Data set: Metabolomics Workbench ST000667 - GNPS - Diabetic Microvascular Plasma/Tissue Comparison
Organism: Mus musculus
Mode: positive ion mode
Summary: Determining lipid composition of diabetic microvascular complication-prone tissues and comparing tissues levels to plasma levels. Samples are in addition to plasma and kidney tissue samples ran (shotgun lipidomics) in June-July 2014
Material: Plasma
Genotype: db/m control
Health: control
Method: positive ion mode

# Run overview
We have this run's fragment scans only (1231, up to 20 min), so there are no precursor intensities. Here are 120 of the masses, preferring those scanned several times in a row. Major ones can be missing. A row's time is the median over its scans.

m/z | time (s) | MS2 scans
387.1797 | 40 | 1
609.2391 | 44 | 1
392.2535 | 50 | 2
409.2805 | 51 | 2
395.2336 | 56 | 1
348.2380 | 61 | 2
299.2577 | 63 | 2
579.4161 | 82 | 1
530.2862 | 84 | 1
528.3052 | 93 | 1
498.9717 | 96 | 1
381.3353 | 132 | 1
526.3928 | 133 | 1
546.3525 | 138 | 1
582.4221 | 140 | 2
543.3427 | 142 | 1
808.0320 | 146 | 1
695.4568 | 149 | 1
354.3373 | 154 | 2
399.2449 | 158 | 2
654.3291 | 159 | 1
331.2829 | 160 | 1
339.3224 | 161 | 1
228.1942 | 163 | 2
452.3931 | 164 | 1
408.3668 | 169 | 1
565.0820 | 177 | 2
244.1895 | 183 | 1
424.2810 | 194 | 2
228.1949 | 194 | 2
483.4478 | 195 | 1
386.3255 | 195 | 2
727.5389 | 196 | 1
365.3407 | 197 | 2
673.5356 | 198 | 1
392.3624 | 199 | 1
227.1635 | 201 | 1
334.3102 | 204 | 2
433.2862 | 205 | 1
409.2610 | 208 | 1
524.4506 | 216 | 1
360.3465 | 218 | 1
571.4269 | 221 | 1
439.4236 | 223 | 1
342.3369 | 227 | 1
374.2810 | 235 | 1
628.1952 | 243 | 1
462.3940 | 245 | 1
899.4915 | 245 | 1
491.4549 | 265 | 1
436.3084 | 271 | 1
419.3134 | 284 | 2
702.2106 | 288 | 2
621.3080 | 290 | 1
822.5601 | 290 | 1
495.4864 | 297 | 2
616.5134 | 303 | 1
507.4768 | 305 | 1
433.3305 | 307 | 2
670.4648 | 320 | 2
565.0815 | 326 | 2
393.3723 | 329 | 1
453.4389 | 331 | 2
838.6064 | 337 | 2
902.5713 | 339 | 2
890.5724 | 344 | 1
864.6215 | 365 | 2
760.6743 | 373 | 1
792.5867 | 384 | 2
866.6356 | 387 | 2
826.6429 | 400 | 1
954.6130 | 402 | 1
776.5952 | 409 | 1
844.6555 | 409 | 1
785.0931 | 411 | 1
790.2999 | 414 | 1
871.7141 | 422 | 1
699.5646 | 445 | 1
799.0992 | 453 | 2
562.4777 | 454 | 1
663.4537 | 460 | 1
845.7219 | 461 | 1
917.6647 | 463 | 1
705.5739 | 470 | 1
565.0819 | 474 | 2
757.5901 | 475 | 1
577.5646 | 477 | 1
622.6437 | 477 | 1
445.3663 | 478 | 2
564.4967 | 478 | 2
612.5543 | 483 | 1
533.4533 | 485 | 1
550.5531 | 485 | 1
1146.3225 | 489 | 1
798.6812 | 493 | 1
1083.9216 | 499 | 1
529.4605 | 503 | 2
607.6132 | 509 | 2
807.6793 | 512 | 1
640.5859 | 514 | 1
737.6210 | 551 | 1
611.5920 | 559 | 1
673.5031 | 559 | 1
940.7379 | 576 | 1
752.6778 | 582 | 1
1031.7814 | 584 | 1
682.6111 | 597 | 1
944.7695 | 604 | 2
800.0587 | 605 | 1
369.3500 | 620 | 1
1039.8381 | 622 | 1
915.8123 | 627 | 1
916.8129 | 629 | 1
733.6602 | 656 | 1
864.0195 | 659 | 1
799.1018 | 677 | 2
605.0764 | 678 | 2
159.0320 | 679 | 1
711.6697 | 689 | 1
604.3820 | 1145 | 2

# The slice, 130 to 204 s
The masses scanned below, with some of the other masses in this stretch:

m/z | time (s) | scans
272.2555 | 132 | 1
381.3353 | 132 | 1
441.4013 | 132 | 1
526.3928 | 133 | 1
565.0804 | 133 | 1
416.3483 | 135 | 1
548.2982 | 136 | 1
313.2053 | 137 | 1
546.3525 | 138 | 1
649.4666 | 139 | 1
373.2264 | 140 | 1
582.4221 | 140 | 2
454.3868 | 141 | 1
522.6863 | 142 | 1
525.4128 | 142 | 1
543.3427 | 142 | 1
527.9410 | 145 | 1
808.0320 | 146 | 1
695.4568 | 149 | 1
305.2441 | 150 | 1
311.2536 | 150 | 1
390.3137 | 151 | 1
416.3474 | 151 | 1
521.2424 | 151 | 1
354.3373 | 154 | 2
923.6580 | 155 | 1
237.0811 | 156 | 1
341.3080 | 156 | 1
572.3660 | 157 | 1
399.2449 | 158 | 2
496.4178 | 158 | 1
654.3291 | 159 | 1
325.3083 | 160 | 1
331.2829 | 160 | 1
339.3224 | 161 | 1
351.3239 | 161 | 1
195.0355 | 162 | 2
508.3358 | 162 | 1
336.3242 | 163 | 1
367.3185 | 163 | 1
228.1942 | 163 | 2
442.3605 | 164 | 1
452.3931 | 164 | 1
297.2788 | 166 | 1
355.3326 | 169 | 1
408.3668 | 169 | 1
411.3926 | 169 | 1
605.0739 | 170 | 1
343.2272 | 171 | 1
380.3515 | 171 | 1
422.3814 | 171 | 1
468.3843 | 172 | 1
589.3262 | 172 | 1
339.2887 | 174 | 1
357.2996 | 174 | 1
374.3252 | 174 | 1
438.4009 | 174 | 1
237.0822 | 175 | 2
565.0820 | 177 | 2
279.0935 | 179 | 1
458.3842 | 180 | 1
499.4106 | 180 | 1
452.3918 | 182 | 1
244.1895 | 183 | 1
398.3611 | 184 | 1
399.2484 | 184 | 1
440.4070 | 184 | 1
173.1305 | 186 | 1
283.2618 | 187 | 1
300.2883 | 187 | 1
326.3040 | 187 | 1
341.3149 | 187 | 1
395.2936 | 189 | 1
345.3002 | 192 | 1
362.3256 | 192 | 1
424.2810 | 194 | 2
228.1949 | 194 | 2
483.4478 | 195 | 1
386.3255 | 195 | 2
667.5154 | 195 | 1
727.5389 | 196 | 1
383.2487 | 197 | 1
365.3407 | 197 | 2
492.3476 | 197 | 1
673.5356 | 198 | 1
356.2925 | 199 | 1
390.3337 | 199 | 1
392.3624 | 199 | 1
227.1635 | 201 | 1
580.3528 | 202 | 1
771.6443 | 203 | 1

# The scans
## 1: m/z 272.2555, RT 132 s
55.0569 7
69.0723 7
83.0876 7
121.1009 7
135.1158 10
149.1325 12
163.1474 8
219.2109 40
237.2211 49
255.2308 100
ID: Mass differences fit NH3 to 255.2308.

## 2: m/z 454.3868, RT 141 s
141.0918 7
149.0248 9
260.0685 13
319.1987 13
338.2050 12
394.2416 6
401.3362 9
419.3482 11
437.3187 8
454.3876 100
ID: Fragments with one fitting formula: 141.0918 C8H13O2+.

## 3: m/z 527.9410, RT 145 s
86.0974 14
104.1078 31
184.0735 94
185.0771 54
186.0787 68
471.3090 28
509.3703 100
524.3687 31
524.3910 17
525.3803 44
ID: Fragments with one fitting formula: 104.1078 C5H14NO+, 86.0974 C5H12N+.

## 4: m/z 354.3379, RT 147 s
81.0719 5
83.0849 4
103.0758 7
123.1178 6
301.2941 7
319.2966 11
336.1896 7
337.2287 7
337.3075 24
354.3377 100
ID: Best ion formula, uncertain: C22H44NO2+. A better scan would help confirm this.

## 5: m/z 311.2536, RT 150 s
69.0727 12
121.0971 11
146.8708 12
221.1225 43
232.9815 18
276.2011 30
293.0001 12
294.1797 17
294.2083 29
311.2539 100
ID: Fragments with one fitting formula: 121.0971 C4H13N2O2+.

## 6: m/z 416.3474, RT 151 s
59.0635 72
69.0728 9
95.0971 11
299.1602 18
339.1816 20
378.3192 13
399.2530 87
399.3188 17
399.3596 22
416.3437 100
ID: Unknown.

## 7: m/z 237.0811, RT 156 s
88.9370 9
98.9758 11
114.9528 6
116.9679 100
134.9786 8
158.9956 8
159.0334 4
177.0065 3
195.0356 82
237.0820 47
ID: Likely inorganic or metal-containing ion.

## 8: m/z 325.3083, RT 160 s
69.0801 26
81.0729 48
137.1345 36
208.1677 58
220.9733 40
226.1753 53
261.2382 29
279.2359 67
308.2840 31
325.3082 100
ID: Mass differences fit NH3 to 308.2840.

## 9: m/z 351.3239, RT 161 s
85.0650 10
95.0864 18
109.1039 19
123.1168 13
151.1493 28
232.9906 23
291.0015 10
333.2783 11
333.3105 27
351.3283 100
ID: Fragments with one fitting formula: 151.1493 C11H19+, 123.1168 C9H15+, 95.0864 C7H11+.

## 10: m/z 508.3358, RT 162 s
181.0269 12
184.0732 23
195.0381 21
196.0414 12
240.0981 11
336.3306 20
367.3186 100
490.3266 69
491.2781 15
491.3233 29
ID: Mass differences fit H2O to 490.3266, C2H8NO4P to 367.3186.

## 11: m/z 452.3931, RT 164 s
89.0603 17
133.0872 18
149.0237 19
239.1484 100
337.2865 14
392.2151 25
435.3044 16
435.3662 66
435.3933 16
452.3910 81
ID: Mass differences fit NH3 to 435.3662. Fragments with one fitting formula: 133.0872 C6H13O3+, 89.0603 C4H9O2+.

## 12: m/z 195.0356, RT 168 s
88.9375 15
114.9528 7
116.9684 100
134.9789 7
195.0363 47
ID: Likely inorganic or metal-containing ion.

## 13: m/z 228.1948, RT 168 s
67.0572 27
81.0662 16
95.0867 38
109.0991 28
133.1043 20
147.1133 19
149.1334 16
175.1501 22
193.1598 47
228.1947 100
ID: Best ion formula, uncertain: C13H26NO2+. The call may need more than this one scan.

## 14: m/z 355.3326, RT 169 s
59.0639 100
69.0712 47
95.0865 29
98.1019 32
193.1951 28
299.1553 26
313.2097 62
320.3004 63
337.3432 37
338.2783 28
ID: Fragments with one fitting formula: 95.0865 C7H11+.

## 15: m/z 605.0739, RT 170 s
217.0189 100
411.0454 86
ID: Formula candidates: C21H21N2O19+ 0.16.

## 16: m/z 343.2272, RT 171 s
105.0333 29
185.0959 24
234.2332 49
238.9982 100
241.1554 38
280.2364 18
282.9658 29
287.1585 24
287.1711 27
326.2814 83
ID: No confident match or formula.

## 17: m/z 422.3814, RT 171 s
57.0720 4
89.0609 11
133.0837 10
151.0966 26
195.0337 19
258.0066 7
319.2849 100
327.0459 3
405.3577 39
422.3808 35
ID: Ion C23H52NO5+, likely [M+NH4]+ of C23H48O5; structure open. Likely class: Organooxygen compounds.
Peaks: 422.3808 = C23H52NO5+ (precursor); 405.3577 = C23H49O5+ (loss of NH3); 319.2849 = C18H39O4+; 151.0966 = C6H15O4+

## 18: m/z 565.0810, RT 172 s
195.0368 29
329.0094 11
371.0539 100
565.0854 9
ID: Formula candidates: C27H22N2O8PS+ 0.08.

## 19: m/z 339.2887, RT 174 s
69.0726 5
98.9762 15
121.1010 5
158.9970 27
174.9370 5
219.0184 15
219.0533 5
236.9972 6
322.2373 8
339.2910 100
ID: Ion formula C21H39O3+; adduct and structure open. Another ion of the same compound would help confirm this.

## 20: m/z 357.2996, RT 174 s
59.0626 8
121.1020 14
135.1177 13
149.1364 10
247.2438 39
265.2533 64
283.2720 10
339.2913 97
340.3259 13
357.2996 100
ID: Ion C21H41O4+, likely [M+H]+ of C21H40O4; structure open. Likely class: Glycerolipids.
Peaks: 357.2996 = C21H41O4+ (precursor); 339.2913 = C21H39O3+ (loss of H2O); 265.2533 = C18H33O+ (loss of C3H8O3); 247.2438 = C18H31+; 135.1177 = C10H15+; 121.1020 = C9H13+

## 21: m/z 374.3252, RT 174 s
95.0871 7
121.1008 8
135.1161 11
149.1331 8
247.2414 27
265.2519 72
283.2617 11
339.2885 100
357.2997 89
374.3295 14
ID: Elutes with scan 20, and together they fit one molecule, C21H40O4, as [M+H]+ there and [M+NH4]+ here. Lipid MG 18:1 (C21H40O4, [M+NH4]+); chains and positions are not fixed.
Peaks: 374.3295 = C21H44NO4+ (precursor); 357.2997 = C21H41O4+ (loss of NH3); 339.2885 = C21H39O3+ (loss of H2O + NH3); 265.2519 = C18H33O+; 247.2414 = C18H31+; 149.1331 = C11H17+; 135.1161 = C10H15+; 121.1008 = C9H13+

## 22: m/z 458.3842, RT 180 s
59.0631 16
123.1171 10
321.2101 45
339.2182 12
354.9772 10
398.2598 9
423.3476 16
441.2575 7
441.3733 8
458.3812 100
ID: Mass differences fit H2O + NH3 to 423.3476. Fragments with one fitting formula: 123.1171 C9H15+.

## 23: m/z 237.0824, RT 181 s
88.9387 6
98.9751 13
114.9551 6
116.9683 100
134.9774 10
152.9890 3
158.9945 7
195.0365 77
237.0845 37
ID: Likely inorganic or metal-containing ion.

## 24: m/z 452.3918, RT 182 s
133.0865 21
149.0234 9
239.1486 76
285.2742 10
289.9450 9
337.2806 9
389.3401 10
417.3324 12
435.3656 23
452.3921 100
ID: Mass differences fit NH3 to 435.3656.

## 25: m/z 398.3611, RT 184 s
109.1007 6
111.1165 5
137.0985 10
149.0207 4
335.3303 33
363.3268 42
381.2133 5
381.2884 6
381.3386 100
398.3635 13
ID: Ion C24H48NO3+, likely [M+NH4]+ of C24H44O3; structure open.
Structure candidates for C24H44O3 [M+NH4]+, most likely first: O=C1CCCCCCCCCCCCCCCCCCC(=O)OCCCC1 (in silico) (0.07); something else (0.93)
Peaks: 398.3635 = C24H48NO3+ (precursor); 381.3386 = C24H45O3+ (loss of NH3); 363.3268 = C24H43O2+ (loss of H2O + NH3); 335.3303 = C23H43O+ (loss of CH5NO2); 111.1165 = C8H15+; 109.1007 = C8H13+

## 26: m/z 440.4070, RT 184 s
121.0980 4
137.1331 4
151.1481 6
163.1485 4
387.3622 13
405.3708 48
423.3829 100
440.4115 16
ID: Ion C27H54NO3+, likely [M+NH4]+ of C27H50O3; structure open.
Structure candidates for C27H50O3 [M+NH4]+, most likely first: 3-docosylidene-5-(hydroxymethyl)oxolan-2-one, CCCCCCCCCCCCCCCCCCCCCC=C1CC(CO)OC1=O (0.05); CCCCCCCCC=CCCCCCCCCCCCCC1C(=O)OC(C)C1O (in silico) (0.04); 24-(oxetan-3-ylidene)tetracosanoic acid, O=C(O)CCCCCCCCCCCCCCCCCCCCCCC=C1COC1 (0.03); O=C1CCCCCCCCCCCCCCCCCCCCCC(=O)OCCCC1 (in silico) (0.03); something else (0.85)
Peaks: 440.4115 = C27H54NO3+ (precursor); 423.3829 = C27H51O3+ (loss of NH3); 405.3708 = C27H49O2+ (loss of H2O + NH3); 387.3622 = C27H47O+ (loss of 2 H2O + NH3); 151.1481 = C11H19+; 137.1331 = C10H17+

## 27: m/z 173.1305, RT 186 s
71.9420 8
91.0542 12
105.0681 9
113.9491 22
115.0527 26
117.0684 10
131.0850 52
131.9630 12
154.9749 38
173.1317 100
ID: Mass differences fit C3H6 to 131.0850, C4H8 to 117.0684, C5H8 to 105.0681. Fragments with one fitting formula: 131.0850 C10H11+.

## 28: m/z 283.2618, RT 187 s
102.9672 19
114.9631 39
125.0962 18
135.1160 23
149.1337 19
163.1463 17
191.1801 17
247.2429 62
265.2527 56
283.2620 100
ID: A weak lead: FA 18:1, C18H34O2, [M+H]+. A better scan would help confirm this.
Peaks: 283.2620 = C18H35O2+ (precursor); 265.2527 = C18H33O+ (loss of H2O); 247.2429 = C18H31+ (loss of 2 H2O); 149.1337 = C11H17+; 135.1160 = C10H15+; 125.0962 = C8H13O+

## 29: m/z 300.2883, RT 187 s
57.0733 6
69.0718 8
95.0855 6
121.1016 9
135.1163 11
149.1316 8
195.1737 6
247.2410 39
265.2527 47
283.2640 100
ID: Elutes with scan 28, and the two masses fit one molecule, C18H34O2, as [M+H]+ there and [M+NH4]+ here. The ion is then C18H38NO2+.
Peaks: 283.2640 = C18H35O2+ (loss of NH3); 265.2527 = C18H33O+ (loss of H2O + NH3); 247.2410 = C18H31+ (loss of 2 H2O + NH3); 135.1163 = C10H15+; 121.1016 = C9H13+; 95.0855 = C7H11+

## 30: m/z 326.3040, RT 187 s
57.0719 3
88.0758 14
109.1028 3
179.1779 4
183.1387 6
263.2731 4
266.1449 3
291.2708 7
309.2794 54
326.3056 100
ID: Ion formula C20H40NO2+; adduct and structure open.
Peaks: 326.3056 = C20H40NO2+ (precursor); 309.2794 = C20H37O2+ (loss of NH3); 263.2731 = C19H35+ (loss of CH5NO2); 183.1387 = C11H19O2+; 88.0758 = C4H10NO+

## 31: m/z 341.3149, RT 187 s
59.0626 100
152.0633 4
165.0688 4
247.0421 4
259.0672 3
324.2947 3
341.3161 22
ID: Best ion formula, uncertain: C20H41N2O2+. Another ion of the same compound would help confirm this. Much of the strong signal is not assigned to this ion.

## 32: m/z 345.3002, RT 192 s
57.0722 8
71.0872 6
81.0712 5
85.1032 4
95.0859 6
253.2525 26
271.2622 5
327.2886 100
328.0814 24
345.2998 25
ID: Ion formula C20H41O4+; adduct and structure open. Likely class: Glycerolipids.
Peaks: 345.2998 = C20H41O4+ (precursor); 327.2886 = C20H39O3+ (loss of H2O); 271.2622 = C17H35O2+ (loss of C3H6O2); 253.2525 = C17H33O+ (loss of C3H8O3); 95.0859 = C7H11+

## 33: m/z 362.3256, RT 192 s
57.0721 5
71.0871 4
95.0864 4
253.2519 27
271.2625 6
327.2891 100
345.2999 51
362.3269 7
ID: Probably MG 17:0, C20H40O4, as [M+NH4]+.
Peaks: 362.3269 = C20H44NO4+ (precursor); 345.2999 = C20H41O4+ (loss of NH3); 327.2891 = C20H39O3+ (loss of H2O + NH3); 271.2625 = C17H35O2+ (loss of C3H9NO2); 253.2519 = C17H33O+

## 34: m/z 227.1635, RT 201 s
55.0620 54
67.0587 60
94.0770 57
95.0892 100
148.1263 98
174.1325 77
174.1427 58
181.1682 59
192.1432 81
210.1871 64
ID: Ion formula C13H23O3+; adduct and structure open. Another ion of the same compound would help confirm this. Much of the strong signal is not assigned to this ion.

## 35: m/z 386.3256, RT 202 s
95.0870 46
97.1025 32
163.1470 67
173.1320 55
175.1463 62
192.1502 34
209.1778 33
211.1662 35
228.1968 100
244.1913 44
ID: Unknown.

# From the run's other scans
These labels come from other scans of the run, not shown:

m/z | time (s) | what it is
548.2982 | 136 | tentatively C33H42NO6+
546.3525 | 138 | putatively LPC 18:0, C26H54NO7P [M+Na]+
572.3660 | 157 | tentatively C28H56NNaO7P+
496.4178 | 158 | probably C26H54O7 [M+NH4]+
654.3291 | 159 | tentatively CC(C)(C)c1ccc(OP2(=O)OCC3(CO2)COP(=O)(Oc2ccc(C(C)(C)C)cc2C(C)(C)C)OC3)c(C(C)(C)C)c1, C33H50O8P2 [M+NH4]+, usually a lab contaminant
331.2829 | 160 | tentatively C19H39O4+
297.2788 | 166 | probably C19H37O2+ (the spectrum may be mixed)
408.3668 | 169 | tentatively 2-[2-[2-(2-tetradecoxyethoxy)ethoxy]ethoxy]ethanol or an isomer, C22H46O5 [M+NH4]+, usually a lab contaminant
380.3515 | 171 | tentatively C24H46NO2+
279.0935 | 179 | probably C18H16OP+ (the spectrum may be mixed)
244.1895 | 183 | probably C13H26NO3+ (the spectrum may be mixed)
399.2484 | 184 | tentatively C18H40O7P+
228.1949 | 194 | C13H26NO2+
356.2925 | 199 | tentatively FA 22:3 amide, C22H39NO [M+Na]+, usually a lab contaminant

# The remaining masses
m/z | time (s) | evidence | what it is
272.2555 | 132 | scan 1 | unassigned
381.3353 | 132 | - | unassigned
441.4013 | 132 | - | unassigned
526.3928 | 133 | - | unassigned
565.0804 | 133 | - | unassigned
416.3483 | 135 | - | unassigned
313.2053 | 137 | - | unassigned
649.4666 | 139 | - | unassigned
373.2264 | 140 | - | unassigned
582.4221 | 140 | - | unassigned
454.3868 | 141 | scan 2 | unassigned
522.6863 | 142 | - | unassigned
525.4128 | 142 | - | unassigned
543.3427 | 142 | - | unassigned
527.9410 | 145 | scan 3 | unassigned
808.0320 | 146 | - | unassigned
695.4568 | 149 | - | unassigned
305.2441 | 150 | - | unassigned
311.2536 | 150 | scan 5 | unassigned
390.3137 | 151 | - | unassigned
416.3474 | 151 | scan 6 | unassigned
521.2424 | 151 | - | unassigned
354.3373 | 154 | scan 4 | tentatively C22H44NO2+
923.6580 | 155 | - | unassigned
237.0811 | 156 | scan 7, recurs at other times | probably an inorganic or metal-containing ion (perhaps background, or a peak's tail)
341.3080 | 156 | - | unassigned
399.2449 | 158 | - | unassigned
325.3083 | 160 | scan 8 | unassigned
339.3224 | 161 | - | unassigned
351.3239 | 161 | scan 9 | unassigned
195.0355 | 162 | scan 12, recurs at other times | probably an inorganic or metal-containing ion (perhaps background, or a peak's tail)
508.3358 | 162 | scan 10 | unassigned
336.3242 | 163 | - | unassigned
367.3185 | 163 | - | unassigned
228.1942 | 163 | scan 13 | tentatively C13H26NO2+
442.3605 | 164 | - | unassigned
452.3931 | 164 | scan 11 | unassigned
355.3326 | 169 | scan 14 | unassigned
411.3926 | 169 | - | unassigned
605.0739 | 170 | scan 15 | unassigned
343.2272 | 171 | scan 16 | unassigned
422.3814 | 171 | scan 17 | probably C23H48O5 [M+NH4]+
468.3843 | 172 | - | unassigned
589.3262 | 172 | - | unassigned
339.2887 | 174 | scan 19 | probably C21H39O3+
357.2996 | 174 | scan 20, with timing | probably [M+H]+ of the molecule that gives 374.3252 (MG 18:1)
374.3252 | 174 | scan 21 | MG 18:1, C21H40O4 [M+NH4]+
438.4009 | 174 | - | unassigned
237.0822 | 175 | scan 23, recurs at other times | probably an inorganic or metal-containing ion (perhaps background, or a peak's tail)
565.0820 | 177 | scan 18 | unassigned
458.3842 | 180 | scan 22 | unassigned
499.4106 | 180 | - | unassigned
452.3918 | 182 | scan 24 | unassigned
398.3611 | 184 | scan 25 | probably C24H44O3 [M+NH4]+
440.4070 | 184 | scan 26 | probably C27H50O3 [M+NH4]+
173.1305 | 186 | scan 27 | unassigned
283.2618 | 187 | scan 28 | tentatively FA 18:1, C18H34O2 [M+H]+
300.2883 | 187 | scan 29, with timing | probably [M+NH4]+ of the molecule that gives 283.2618 (tentatively FA 18:1)
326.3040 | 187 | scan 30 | C20H40NO2+
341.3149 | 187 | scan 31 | tentatively C20H41N2O2+ (the spectrum may be mixed)
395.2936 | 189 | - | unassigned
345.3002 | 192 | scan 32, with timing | probably [M+H]+ of the molecule that gives 362.3256 (likely MG 17:0)
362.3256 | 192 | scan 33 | likely MG 17:0, C20H40O4 [M+NH4]+
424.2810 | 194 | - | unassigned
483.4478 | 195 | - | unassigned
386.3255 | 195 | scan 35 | unassigned
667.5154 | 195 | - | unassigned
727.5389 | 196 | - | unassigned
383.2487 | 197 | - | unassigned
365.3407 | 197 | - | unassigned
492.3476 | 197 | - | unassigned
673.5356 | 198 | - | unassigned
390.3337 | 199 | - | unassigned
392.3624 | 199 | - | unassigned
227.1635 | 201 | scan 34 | probably C13H23O3+ (the spectrum may be mixed)
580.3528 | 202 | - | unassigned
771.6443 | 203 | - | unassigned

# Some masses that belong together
- At 174 s, 2 masses probably come from one molecule, MG 18:1 (C21H40O4): 374.3252 [M+NH4]+ and 357.2996 [M+H]+.
- At 187 s, 2 masses probably come from one molecule, tentatively FA 18:1 (C18H34O2): 283.2618 [M+H]+ and 300.2883 [M+NH4]+.
- At 192 s, 2 masses probably come from one molecule, likely MG 17:0 (C20H40O4): 362.3256 [M+NH4]+ and 345.3002 [M+H]+.